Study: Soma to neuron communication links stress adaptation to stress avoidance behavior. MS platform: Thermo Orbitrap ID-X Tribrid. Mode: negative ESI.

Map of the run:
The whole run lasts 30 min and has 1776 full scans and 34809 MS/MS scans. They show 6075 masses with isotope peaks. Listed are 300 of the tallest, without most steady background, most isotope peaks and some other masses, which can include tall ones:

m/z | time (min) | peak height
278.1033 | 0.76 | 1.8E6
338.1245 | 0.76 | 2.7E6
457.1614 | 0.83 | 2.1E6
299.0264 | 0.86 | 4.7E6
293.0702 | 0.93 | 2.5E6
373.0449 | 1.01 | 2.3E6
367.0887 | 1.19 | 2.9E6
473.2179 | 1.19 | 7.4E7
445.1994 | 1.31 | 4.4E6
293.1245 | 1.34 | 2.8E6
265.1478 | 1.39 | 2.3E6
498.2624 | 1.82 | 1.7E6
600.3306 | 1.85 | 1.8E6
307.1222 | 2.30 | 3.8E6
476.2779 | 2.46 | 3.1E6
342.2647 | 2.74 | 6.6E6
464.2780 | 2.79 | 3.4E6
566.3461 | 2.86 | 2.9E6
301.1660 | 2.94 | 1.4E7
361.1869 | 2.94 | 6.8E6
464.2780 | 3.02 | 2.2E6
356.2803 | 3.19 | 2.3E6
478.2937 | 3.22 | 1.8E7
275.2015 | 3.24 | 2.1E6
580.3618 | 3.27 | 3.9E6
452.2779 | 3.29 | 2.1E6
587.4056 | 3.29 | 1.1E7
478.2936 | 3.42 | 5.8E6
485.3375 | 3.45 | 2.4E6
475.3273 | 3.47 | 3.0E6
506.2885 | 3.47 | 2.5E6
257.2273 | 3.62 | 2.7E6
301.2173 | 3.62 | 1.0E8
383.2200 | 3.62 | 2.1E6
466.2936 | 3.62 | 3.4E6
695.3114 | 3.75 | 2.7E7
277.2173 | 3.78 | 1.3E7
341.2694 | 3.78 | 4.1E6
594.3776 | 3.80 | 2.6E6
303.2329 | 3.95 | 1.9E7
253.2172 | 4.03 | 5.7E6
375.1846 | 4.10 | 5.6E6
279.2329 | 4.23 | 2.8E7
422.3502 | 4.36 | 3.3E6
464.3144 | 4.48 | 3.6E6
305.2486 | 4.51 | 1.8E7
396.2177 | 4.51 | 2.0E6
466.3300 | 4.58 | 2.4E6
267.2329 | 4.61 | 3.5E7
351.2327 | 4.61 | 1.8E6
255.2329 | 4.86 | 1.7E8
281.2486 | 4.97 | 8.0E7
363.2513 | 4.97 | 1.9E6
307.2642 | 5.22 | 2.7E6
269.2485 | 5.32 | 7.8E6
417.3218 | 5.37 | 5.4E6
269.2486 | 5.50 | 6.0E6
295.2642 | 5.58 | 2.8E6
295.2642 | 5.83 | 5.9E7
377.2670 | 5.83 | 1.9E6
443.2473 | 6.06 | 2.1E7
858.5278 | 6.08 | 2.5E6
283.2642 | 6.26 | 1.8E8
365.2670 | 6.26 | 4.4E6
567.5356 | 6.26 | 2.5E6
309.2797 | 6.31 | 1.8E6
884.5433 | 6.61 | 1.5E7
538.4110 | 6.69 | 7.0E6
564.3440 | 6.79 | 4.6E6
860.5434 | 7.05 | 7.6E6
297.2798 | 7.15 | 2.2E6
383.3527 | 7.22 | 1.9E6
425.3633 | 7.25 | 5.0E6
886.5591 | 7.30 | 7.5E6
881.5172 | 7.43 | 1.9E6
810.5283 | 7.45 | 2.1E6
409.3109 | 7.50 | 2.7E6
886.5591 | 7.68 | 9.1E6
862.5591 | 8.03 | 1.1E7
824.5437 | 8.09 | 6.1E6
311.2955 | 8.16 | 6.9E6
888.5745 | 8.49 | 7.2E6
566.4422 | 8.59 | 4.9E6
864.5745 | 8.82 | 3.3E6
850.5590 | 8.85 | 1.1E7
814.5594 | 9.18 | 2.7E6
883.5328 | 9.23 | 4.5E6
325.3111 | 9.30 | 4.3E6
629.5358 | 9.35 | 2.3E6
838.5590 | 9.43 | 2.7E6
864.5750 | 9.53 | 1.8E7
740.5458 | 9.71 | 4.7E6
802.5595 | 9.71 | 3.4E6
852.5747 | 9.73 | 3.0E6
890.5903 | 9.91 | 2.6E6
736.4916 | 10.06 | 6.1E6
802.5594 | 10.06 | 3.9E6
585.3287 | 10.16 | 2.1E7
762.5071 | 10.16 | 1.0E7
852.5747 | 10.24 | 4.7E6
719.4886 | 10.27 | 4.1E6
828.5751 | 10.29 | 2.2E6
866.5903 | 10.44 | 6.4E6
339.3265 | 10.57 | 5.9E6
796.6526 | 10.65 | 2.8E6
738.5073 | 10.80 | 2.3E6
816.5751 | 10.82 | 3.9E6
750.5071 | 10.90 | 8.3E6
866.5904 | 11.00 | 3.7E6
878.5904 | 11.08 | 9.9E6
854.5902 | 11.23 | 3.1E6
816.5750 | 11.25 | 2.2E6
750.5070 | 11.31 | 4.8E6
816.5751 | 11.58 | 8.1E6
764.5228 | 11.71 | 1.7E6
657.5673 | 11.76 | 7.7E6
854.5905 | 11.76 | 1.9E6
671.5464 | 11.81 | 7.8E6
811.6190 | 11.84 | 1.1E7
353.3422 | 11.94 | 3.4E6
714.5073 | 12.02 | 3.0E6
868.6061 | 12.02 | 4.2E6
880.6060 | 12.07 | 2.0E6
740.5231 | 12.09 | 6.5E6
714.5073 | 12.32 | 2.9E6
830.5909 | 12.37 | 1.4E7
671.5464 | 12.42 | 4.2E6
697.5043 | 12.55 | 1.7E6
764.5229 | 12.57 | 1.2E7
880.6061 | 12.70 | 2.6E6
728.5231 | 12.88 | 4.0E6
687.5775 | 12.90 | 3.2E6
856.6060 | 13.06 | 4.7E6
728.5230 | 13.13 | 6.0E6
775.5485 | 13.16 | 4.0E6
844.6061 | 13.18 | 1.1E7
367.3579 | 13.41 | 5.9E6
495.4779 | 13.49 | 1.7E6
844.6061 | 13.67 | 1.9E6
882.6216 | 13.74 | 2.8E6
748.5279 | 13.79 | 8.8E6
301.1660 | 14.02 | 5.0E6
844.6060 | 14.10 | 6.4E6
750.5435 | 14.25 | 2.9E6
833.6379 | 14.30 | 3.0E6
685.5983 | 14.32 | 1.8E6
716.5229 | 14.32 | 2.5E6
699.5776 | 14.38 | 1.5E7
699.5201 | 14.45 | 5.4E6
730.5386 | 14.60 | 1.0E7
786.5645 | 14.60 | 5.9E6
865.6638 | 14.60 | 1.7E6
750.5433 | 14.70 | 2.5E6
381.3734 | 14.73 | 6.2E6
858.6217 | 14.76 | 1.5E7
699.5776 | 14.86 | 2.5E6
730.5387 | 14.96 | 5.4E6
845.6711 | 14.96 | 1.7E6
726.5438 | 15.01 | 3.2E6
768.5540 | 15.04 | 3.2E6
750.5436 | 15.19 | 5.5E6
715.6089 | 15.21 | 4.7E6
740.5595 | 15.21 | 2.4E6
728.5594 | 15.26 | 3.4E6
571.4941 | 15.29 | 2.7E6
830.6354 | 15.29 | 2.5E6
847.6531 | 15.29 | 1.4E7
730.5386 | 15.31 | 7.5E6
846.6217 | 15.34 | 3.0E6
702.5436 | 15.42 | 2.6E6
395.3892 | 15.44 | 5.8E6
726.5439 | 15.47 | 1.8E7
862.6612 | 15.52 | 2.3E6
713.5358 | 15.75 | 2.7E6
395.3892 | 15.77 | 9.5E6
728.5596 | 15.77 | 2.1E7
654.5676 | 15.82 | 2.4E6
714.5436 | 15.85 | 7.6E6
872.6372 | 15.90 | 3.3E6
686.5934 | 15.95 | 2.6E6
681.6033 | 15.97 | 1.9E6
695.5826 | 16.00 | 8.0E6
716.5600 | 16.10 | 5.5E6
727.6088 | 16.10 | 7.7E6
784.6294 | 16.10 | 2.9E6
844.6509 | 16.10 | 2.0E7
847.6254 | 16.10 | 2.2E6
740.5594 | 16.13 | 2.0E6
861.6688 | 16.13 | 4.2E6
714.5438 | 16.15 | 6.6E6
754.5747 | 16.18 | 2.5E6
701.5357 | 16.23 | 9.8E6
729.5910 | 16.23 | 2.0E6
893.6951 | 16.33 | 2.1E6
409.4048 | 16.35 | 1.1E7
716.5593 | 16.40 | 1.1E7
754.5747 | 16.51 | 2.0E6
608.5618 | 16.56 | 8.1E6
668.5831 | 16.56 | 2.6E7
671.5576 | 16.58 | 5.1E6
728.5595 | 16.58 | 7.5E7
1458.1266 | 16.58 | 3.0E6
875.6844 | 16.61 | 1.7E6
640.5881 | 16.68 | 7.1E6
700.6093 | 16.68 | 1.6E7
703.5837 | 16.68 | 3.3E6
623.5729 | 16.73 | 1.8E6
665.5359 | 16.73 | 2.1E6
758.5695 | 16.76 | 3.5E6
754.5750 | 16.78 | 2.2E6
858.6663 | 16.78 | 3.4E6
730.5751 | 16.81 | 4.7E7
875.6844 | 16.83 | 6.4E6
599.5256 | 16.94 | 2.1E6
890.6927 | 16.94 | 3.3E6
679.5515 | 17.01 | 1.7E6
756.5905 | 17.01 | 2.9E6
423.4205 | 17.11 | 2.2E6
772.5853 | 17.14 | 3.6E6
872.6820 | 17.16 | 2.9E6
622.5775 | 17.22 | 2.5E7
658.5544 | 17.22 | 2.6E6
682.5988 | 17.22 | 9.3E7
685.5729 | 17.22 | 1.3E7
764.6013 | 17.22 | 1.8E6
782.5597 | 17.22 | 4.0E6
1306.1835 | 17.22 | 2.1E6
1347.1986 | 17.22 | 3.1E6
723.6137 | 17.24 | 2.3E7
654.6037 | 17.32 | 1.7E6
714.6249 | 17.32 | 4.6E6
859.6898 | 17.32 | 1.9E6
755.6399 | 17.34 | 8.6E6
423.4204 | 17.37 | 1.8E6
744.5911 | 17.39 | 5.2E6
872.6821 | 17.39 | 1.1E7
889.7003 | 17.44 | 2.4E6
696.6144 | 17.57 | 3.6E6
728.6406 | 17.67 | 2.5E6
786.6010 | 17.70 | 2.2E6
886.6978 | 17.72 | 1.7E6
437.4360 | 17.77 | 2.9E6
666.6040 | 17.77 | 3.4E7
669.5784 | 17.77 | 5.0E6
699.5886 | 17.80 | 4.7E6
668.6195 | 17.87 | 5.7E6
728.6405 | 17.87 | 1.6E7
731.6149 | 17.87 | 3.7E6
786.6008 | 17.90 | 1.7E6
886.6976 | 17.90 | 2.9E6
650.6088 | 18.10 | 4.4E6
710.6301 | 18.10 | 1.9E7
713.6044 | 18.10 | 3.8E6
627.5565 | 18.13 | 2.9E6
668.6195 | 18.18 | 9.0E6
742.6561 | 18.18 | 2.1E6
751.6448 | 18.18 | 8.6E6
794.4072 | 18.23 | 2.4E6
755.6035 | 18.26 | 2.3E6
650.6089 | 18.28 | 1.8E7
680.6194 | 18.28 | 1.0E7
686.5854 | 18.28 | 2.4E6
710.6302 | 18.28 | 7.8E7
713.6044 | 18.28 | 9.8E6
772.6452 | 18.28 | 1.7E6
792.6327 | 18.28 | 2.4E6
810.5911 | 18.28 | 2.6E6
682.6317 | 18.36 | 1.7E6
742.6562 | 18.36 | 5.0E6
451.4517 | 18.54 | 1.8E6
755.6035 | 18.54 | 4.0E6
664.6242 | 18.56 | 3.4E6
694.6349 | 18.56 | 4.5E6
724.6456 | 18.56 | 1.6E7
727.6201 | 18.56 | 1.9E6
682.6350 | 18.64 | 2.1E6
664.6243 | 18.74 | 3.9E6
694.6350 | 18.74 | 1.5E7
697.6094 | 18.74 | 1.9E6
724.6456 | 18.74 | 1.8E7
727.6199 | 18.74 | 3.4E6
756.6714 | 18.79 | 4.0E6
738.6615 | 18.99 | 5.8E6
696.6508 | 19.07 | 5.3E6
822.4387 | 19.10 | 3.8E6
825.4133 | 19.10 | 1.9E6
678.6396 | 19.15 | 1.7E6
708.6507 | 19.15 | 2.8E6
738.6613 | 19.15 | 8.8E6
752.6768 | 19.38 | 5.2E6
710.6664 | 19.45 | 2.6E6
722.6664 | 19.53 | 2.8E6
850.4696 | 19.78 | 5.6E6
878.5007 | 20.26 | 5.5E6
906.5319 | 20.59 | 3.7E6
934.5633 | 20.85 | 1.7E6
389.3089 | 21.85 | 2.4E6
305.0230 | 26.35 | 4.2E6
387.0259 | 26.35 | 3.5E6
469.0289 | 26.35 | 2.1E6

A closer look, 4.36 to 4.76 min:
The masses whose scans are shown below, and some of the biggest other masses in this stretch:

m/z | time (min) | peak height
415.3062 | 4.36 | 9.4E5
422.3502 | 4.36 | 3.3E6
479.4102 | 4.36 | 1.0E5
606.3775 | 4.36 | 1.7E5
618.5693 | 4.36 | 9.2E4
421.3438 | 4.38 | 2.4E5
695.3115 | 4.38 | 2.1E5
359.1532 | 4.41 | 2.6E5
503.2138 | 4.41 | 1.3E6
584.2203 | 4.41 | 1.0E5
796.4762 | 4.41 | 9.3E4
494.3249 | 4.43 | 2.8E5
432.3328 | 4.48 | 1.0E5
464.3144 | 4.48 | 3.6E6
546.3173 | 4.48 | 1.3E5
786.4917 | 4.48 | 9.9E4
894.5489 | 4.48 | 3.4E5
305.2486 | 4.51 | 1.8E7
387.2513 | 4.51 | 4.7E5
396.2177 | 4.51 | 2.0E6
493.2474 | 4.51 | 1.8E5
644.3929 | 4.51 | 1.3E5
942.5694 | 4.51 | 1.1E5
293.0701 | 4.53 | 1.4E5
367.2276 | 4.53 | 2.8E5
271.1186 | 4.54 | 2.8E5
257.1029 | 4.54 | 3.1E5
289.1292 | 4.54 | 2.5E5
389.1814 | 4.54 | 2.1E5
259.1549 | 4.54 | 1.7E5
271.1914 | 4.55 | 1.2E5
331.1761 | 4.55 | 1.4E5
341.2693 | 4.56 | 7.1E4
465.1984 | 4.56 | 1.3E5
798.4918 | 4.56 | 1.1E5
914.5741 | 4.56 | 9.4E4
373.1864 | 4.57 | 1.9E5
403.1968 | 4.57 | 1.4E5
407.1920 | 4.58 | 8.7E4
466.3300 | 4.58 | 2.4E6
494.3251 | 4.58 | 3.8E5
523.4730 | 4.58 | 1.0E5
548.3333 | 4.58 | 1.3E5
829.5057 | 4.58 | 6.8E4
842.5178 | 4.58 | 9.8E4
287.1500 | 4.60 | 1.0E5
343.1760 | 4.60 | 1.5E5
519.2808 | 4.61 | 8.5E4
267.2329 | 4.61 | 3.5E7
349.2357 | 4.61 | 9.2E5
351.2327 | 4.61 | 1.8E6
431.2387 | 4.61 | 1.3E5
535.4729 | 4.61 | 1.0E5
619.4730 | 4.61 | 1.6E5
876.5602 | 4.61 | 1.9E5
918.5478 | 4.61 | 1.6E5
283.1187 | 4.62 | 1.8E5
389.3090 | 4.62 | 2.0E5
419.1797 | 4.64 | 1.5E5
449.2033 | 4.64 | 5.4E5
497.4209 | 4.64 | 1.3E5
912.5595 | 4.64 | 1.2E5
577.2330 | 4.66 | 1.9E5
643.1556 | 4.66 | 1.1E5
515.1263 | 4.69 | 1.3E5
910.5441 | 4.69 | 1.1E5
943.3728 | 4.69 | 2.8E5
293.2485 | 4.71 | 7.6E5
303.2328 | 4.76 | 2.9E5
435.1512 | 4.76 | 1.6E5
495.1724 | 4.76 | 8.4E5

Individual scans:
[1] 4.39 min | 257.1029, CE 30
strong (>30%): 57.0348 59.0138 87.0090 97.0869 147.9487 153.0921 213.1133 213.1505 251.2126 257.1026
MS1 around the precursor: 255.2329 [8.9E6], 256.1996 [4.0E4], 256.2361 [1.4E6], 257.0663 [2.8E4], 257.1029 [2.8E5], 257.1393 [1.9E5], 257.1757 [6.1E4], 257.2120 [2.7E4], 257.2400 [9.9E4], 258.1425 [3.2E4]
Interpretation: Ion formula probably C12H17O6-. Confidence 0.59. The spectrum may be mixed.
Assigned peaks: 57.0348 C3H5O- | 59.0138 C2H3O2- (loss of C10H14O4) | 87.0090 C3H3O3- (loss of C9H14O3) | 153.0921 C9H13O2- (loss of C3H4O4) | 213.1133 C11H17O4- (loss of CO2) | 257.1026 precursor

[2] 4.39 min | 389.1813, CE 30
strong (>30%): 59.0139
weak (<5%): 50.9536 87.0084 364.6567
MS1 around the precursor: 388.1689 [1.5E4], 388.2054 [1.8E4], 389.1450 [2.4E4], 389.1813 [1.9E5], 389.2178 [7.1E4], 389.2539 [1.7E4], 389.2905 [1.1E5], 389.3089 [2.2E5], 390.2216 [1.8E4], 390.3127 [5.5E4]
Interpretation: Composition C18H29O9-; not identified further. Confidence 0.96.
Assigned peaks: 59.0139 C2H3O2- | 87.0084 C3H3O3-

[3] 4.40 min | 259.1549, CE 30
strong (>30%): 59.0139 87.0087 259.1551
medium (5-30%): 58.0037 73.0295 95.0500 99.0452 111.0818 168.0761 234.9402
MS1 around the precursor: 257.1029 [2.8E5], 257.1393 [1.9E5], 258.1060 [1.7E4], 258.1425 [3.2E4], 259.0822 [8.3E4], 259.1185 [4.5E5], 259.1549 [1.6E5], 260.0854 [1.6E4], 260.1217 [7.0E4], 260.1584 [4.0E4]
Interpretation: Composition C13H23O5-; not identified further. Confidence 1.00.
Assigned peaks: 59.0139 C2H3O2- | 73.0295 C3H5O2- (loss of C10H18O3) | 87.0087 C3H3O3- (loss of C10H20O2) | 95.0500 C6H7O- (loss of C7H16O4) | 99.0452 C5H7O2- (loss of C8H16O3) | 111.0818 C7H11O- (loss of C6H12O4) | 259.1551 precursor

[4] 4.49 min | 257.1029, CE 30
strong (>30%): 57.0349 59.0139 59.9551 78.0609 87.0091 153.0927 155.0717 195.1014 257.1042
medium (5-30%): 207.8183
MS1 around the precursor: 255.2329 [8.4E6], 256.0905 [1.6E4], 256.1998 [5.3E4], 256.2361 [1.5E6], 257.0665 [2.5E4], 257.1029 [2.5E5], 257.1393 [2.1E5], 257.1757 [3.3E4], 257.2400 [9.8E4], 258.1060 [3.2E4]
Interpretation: Composition C12H17O6-; not identified further. Confidence 0.99.
Assigned peaks: 57.0349 C3H5O- | 59.0139 C2H3O2- (loss of C10H14O4) | 87.0091 C3H3O3- (loss of C9H14O3) | 153.0927 C9H13O2- (loss of C3H4O4) | 155.0717 C8H11O3- (loss of C4H6O3) | 257.1042 precursor

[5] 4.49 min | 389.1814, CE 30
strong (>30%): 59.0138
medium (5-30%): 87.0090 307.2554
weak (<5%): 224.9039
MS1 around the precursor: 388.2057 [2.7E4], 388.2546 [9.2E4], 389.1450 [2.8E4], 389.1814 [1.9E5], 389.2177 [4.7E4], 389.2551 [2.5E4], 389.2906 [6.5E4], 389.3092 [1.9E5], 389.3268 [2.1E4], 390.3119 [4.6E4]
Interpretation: Composition C18H29O9-; not identified further. Confidence 0.96.
Assigned peaks: 59.0138 C2H3O2- | 87.0090 C3H3O3-

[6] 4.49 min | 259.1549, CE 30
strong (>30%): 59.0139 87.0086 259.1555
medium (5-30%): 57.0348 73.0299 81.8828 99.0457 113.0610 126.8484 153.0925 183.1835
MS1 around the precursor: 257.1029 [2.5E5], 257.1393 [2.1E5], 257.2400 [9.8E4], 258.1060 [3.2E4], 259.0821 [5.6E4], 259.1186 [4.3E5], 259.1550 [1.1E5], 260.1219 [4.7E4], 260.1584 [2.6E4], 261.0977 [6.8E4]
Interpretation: Composition C13H23O5-; not identified further. Confidence 1.00.
Assigned peaks: 57.0348 C3H5O- | 59.0139 C2H3O2- | 73.0299 C3H5O2- (loss of C10H18O3) | 87.0086 C3H3O3- (loss of C10H20O2) | 99.0457 C5H7O2- (loss of C8H16O3) | 113.0610 C6H9O2- (loss of C7H14O3) | 153.0925 C9H13O2- (loss of C4H10O3) | 259.1555 precursor

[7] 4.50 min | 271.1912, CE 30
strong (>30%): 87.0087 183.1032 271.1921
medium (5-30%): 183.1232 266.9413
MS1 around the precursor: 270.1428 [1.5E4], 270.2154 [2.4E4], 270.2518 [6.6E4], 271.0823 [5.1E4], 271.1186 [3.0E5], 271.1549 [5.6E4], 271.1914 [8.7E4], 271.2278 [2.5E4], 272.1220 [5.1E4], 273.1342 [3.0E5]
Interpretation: Composition C15H27O4-; not identified further. Confidence 0.90.
Assigned peaks: 87.0087 C3H3O3- (loss of C12H24O) | 183.1032 C10H15O3- (loss of C5H12O) | 271.1921 precursor

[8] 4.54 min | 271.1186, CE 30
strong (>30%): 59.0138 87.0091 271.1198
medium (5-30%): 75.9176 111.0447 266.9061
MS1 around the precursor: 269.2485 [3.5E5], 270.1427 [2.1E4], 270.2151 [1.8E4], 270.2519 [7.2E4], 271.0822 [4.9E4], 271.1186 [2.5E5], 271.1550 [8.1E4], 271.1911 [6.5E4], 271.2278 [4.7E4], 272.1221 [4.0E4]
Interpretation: Composition C13H19O6-; not identified further. Confidence 0.91.
Assigned peaks: 59.0138 C2H3O2- | 87.0091 C3H3O3- (loss of C10H16O3) | 111.0447 C6H7O2- (loss of C7H12O4) | 271.1198 precursor

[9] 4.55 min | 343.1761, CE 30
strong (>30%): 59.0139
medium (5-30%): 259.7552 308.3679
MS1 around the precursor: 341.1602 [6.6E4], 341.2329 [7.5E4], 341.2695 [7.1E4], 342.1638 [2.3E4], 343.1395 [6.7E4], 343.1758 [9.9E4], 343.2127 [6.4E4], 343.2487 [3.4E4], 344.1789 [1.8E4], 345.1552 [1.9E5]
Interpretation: Composition C17H27O7-; not identified further. Confidence 0.90.
Assigned peaks: 59.0139 C2H3O2-

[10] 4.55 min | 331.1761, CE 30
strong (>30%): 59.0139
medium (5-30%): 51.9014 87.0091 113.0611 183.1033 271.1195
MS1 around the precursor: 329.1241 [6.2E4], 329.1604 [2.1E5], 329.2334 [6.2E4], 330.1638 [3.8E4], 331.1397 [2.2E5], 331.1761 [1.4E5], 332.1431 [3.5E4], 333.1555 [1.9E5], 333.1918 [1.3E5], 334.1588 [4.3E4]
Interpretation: Composition C16H27O7-; not identified further. Confidence 0.98.
Assigned peaks: 59.0139 C2H3O2- | 87.0091 C3H3O3- | 113.0611 C6H9O2- | 183.1033 C10H15O3- (loss of C6H12O4) | 271.1195 C13H19O6- (loss of C3H8O)

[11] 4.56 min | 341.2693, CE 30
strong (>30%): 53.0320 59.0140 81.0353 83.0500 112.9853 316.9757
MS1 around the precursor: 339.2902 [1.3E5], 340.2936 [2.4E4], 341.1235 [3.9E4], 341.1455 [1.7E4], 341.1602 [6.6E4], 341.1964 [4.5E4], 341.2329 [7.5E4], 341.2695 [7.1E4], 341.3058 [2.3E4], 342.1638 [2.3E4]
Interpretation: Composition C20H37O4-; not identified further. Confidence 0.93.
Assigned peaks: 59.0140 C2H3O2- | 81.0353 C5H5O- | 83.0500 C5H7O-

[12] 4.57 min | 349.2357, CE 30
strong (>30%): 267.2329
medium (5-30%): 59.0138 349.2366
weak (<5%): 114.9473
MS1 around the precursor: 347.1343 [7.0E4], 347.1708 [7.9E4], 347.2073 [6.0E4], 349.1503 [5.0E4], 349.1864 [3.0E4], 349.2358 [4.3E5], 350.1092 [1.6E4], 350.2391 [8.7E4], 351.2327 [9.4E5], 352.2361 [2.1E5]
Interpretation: Composition C19H34NaO4-; not identified further. This ion alone may not settle the call. Confidence 0.93.
Assigned peaks: 59.0138 C2H3O2- | 267.2329 C17H31O2- (loss of C2H3NaO2) | 349.2366 precursor

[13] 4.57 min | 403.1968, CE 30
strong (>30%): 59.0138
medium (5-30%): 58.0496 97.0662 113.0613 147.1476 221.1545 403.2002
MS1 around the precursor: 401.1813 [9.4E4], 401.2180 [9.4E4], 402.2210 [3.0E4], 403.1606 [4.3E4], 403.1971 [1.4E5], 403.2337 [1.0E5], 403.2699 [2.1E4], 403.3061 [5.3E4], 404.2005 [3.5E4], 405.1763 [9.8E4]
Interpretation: Composition C19H31O9-; not identified further. Confidence 0.99.
Assigned peaks: 59.0138 C2H3O2- | 97.0662 C6H9O- | 113.0613 C6H9O2- | 221.1545 C14H21O2- (loss of C5H10O7) | 403.2002 precursor

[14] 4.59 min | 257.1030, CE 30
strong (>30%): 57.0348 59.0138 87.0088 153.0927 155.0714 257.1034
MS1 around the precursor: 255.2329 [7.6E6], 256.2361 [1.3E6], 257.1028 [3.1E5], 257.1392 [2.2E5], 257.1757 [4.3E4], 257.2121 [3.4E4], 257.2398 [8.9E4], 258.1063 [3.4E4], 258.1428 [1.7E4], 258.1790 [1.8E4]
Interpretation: Composition C12H17O6-; not identified further. Confidence 0.99.
Assigned peaks: 57.0348 C3H5O- | 59.0138 C2H3O2- (loss of C10H14O4) | 87.0088 C3H3O3- (loss of C9H14O3) | 153.0927 C9H13O2- (loss of C3H4O4) | 155.0714 C8H11O3- (loss of C4H6O3) | 257.1034 precursor

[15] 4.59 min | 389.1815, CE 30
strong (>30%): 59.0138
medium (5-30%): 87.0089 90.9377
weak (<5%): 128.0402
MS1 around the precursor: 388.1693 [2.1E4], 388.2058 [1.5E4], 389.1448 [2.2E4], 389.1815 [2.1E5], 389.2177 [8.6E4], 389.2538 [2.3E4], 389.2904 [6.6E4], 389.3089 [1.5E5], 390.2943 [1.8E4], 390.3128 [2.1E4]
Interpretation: Composition C18H29O9-; not identified further. Confidence 0.93.
Assigned peaks: 59.0138 C2H3O2- | 87.0089 C3H3O3-

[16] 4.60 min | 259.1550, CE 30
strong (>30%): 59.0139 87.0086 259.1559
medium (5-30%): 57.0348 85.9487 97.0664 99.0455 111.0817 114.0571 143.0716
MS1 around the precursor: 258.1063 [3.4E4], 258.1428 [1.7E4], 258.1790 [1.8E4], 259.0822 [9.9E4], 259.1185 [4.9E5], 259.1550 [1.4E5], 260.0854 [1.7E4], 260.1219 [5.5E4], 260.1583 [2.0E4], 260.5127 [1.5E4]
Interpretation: Composition C13H23O5-; not identified further. Confidence 1.00.
Assigned peaks: 57.0348 C3H5O- | 59.0139 C2H3O2- | 87.0086 C3H3O3- (loss of C10H20O2) | 97.0664 C6H9O- (loss of C7H14O4) | 99.0455 C5H7O2- (loss of C8H16O3) | 111.0817 C7H11O- (loss of C6H12O4) | 143.0716 C7H11O3- (loss of C6H12O2) | 259.1559 precursor

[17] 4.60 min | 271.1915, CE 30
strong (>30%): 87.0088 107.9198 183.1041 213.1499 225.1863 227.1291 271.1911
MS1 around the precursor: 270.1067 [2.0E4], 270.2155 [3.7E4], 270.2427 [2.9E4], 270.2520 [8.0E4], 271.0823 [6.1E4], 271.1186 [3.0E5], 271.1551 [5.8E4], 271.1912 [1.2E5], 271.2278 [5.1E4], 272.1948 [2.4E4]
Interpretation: Composition C15H27O4-; not identified further. Confidence 0.99.
Assigned peaks: 87.0088 C3H3O3- (loss of C12H24O) | 213.1499 C12H21O3- (loss of C3H6O) | 225.1863 C14H25O2- (loss of CH2O2) | 227.1291 C12H19O4- (loss of C3H8) | 271.1911 precursor

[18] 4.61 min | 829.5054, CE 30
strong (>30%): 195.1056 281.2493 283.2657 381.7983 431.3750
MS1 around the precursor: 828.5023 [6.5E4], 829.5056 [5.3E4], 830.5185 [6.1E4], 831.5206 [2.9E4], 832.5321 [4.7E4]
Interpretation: Likely CCC=CCC(C=CC1C2CC(OO2)C1CC=CCCCC(=O)OC(COC(=O)CCCCCCCCCCCCCCCCC)COP(=O)(O)OCCN)OO or a close isomer (C43H76NO12P, [M-H]-). The selected precursor is its M+1 isotope peak. Confidence 0.71.

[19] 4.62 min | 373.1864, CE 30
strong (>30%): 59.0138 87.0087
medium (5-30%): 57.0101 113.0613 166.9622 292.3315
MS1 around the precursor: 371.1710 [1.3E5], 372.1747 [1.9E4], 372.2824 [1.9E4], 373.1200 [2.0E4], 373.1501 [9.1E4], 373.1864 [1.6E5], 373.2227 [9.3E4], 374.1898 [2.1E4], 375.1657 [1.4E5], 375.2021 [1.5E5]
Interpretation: Composition C18H29O8-; not identified further. Confidence 0.98.
Assigned peaks: 59.0138 C2H3O2- | 87.0087 C3H3O3- | 113.0613 C6H9O2-

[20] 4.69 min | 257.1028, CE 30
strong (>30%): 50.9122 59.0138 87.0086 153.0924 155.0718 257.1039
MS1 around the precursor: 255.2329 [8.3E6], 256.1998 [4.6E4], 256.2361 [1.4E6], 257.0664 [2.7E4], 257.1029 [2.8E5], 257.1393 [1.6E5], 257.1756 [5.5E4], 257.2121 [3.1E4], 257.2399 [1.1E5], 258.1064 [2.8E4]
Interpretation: Likely formula C12H18O6 ([M-H]-, ion C12H17O6-). Confidence 0.75. The spectrum may be mixed.
Assigned peaks: 59.0138 C2H3O2- (loss of C10H14O4) | 87.0086 C3H3O3- (loss of C9H14O3) | 153.0924 C9H13O2- (loss of C3H4O4) | 155.0718 C8H11O3- (loss of C4H6O3) | 257.1039 precursor

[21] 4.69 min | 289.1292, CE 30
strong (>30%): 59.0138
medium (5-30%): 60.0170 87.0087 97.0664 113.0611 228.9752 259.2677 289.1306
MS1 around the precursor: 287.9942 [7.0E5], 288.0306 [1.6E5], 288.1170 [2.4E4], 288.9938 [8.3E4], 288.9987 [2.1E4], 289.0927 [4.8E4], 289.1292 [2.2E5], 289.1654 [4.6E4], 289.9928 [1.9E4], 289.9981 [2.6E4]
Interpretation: Ion formula probably C13H21O7-. Confidence 0.80.
Assigned peaks: 59.0138 C2H3O2- | 87.0087 C3H3O3- | 97.0664 C6H9O- (loss of C7H12O6) | 113.0611 C6H9O2- (loss of C7H12O5) | 289.1306 precursor

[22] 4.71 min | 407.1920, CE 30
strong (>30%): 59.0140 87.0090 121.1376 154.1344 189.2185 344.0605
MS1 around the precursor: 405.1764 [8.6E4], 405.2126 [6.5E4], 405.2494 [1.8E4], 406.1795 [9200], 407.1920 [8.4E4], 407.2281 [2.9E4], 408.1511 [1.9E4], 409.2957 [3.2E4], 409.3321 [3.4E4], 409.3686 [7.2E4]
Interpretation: Composition C18H31O10-; not identified further. A better scan would help confirm this. Some main peaks are unassigned, so the spectrum may be mixed.

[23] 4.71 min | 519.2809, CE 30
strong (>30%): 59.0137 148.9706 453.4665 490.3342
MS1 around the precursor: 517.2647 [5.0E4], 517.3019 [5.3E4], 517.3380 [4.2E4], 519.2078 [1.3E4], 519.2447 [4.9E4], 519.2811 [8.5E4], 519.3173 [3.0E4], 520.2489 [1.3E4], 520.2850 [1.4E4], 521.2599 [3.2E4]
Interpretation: Ion formula probably C25H43O11-. This ion alone may not settle the call. Some main peaks are unassigned, so the spectrum may be mixed. The spectrum may be mixed.

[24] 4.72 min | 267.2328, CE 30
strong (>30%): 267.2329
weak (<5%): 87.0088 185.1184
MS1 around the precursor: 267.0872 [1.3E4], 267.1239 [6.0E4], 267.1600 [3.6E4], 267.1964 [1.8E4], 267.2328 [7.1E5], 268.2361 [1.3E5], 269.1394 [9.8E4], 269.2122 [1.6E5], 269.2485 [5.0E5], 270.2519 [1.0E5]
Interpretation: Composition C17H31O2-; not identified further. A better scan would help confirm this.

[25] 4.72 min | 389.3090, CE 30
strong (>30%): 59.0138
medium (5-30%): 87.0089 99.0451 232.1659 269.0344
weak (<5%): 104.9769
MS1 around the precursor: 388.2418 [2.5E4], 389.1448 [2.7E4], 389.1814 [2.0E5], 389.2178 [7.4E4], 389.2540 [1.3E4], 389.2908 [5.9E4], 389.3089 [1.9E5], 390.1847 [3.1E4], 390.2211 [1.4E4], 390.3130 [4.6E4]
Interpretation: Formula candidates: C22H45O3S-, score 0.35. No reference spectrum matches. The spectrum may be mixed.

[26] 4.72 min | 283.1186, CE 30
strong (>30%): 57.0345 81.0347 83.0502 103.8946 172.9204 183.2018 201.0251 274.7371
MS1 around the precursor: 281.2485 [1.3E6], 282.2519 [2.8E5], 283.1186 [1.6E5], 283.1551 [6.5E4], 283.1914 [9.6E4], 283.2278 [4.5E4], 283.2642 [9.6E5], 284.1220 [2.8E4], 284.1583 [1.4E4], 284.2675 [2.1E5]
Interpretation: Composition C14H19O6-; not identified further. A better scan would help confirm this. The spectrum may be mixed.

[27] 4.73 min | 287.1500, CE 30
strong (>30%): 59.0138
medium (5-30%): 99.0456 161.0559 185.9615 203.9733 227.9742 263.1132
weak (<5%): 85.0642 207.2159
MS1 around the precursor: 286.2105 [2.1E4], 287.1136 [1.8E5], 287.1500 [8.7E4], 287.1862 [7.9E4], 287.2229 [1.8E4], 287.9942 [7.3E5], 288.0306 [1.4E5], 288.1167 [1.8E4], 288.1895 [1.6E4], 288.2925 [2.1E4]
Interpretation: Ion formula probably C14H23O6-. Confidence 0.57. The spectrum may be mixed.
Assigned peaks: 59.0138 C2H3O2- | 99.0456 C5H7O2- (loss of C9H16O4)

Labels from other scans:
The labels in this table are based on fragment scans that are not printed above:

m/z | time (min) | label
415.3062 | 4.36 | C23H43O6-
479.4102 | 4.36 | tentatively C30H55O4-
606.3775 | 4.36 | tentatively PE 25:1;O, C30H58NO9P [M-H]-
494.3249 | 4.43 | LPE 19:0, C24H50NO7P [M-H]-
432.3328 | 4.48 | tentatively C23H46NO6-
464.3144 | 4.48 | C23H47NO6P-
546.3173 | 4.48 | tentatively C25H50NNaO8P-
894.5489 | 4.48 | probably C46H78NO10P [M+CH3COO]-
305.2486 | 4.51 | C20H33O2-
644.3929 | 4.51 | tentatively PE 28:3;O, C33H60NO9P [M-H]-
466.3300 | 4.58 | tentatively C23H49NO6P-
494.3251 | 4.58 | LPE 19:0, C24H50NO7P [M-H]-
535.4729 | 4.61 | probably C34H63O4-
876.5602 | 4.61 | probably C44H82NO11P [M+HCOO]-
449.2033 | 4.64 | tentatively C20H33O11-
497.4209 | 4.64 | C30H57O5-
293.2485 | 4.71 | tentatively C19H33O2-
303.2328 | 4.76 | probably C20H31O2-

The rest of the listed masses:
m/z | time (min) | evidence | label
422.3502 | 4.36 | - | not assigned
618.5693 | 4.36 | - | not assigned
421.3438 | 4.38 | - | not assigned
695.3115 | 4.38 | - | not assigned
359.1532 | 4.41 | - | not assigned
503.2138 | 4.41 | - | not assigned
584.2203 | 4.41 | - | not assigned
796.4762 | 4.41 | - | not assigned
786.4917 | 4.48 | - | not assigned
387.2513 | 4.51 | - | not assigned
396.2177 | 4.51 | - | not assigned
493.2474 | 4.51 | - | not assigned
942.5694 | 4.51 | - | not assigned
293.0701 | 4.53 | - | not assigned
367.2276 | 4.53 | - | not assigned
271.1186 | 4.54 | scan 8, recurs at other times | C13H19O6- (perhaps background, or a peak's tail)
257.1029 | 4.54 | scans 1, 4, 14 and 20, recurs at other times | probably C12H18O6 [M-H]- (the spectrum may be mixed) (perhaps background, or a peak's tail)
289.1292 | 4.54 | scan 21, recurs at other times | tentatively C13H21O7- (perhaps background, or a peak's tail)
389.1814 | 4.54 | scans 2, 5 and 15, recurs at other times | C18H29O9- (perhaps background, or a peak's tail)
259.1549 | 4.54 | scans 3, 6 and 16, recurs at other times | C13H23O5- (perhaps background, or a peak's tail)
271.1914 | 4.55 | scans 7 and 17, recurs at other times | C15H27O4- (perhaps background, or a peak's tail)
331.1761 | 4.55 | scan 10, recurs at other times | C16H27O7- (perhaps background, or a peak's tail)
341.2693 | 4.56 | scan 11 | C20H37O4-
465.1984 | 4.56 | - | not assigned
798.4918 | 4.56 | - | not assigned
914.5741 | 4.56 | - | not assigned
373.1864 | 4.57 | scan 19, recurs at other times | C18H29O8- (perhaps background, or a peak's tail)
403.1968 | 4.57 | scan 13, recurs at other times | C19H31O9- (perhaps background, or a peak's tail)
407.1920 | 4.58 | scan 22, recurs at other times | probably C18H31O10- (the spectrum may be mixed) (perhaps background, or a peak's tail)
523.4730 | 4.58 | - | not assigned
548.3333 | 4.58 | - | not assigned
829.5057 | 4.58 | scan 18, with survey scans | probably an isotope peak of 828.5025
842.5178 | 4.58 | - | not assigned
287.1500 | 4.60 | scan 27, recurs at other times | tentatively C14H23O6- (the spectrum may be mixed) (perhaps background, or a peak's tail)
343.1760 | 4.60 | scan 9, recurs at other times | C17H27O7- (perhaps background, or a peak's tail)
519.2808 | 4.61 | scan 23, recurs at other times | tentatively C25H43O11- (the spectrum may be mixed) (perhaps background, or a peak's tail)
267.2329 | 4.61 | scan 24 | probably C17H31O2-
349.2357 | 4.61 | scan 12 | probably C19H34NaO4-
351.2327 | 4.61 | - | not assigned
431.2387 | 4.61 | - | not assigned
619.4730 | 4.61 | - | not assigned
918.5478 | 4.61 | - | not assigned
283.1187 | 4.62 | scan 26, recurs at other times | probably C14H19O6- (the spectrum may be mixed) (perhaps background, or a peak's tail)
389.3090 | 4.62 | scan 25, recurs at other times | not assigned (perhaps background, or a peak's tail)
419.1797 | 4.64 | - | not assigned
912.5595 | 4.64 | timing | probably [M-H+CH3COONa]- of the molecule that gives 876.5602 (C44H82NO11P)
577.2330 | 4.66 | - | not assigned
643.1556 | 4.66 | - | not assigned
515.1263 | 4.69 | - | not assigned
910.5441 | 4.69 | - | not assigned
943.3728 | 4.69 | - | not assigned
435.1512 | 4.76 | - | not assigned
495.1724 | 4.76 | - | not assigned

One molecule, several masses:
- At 4.61 min, 2 masses probably come from one molecule, C44H82NO11P: 876.5602 [M+HCOO]- and 912.5595 [M-H+CH3COONa]-.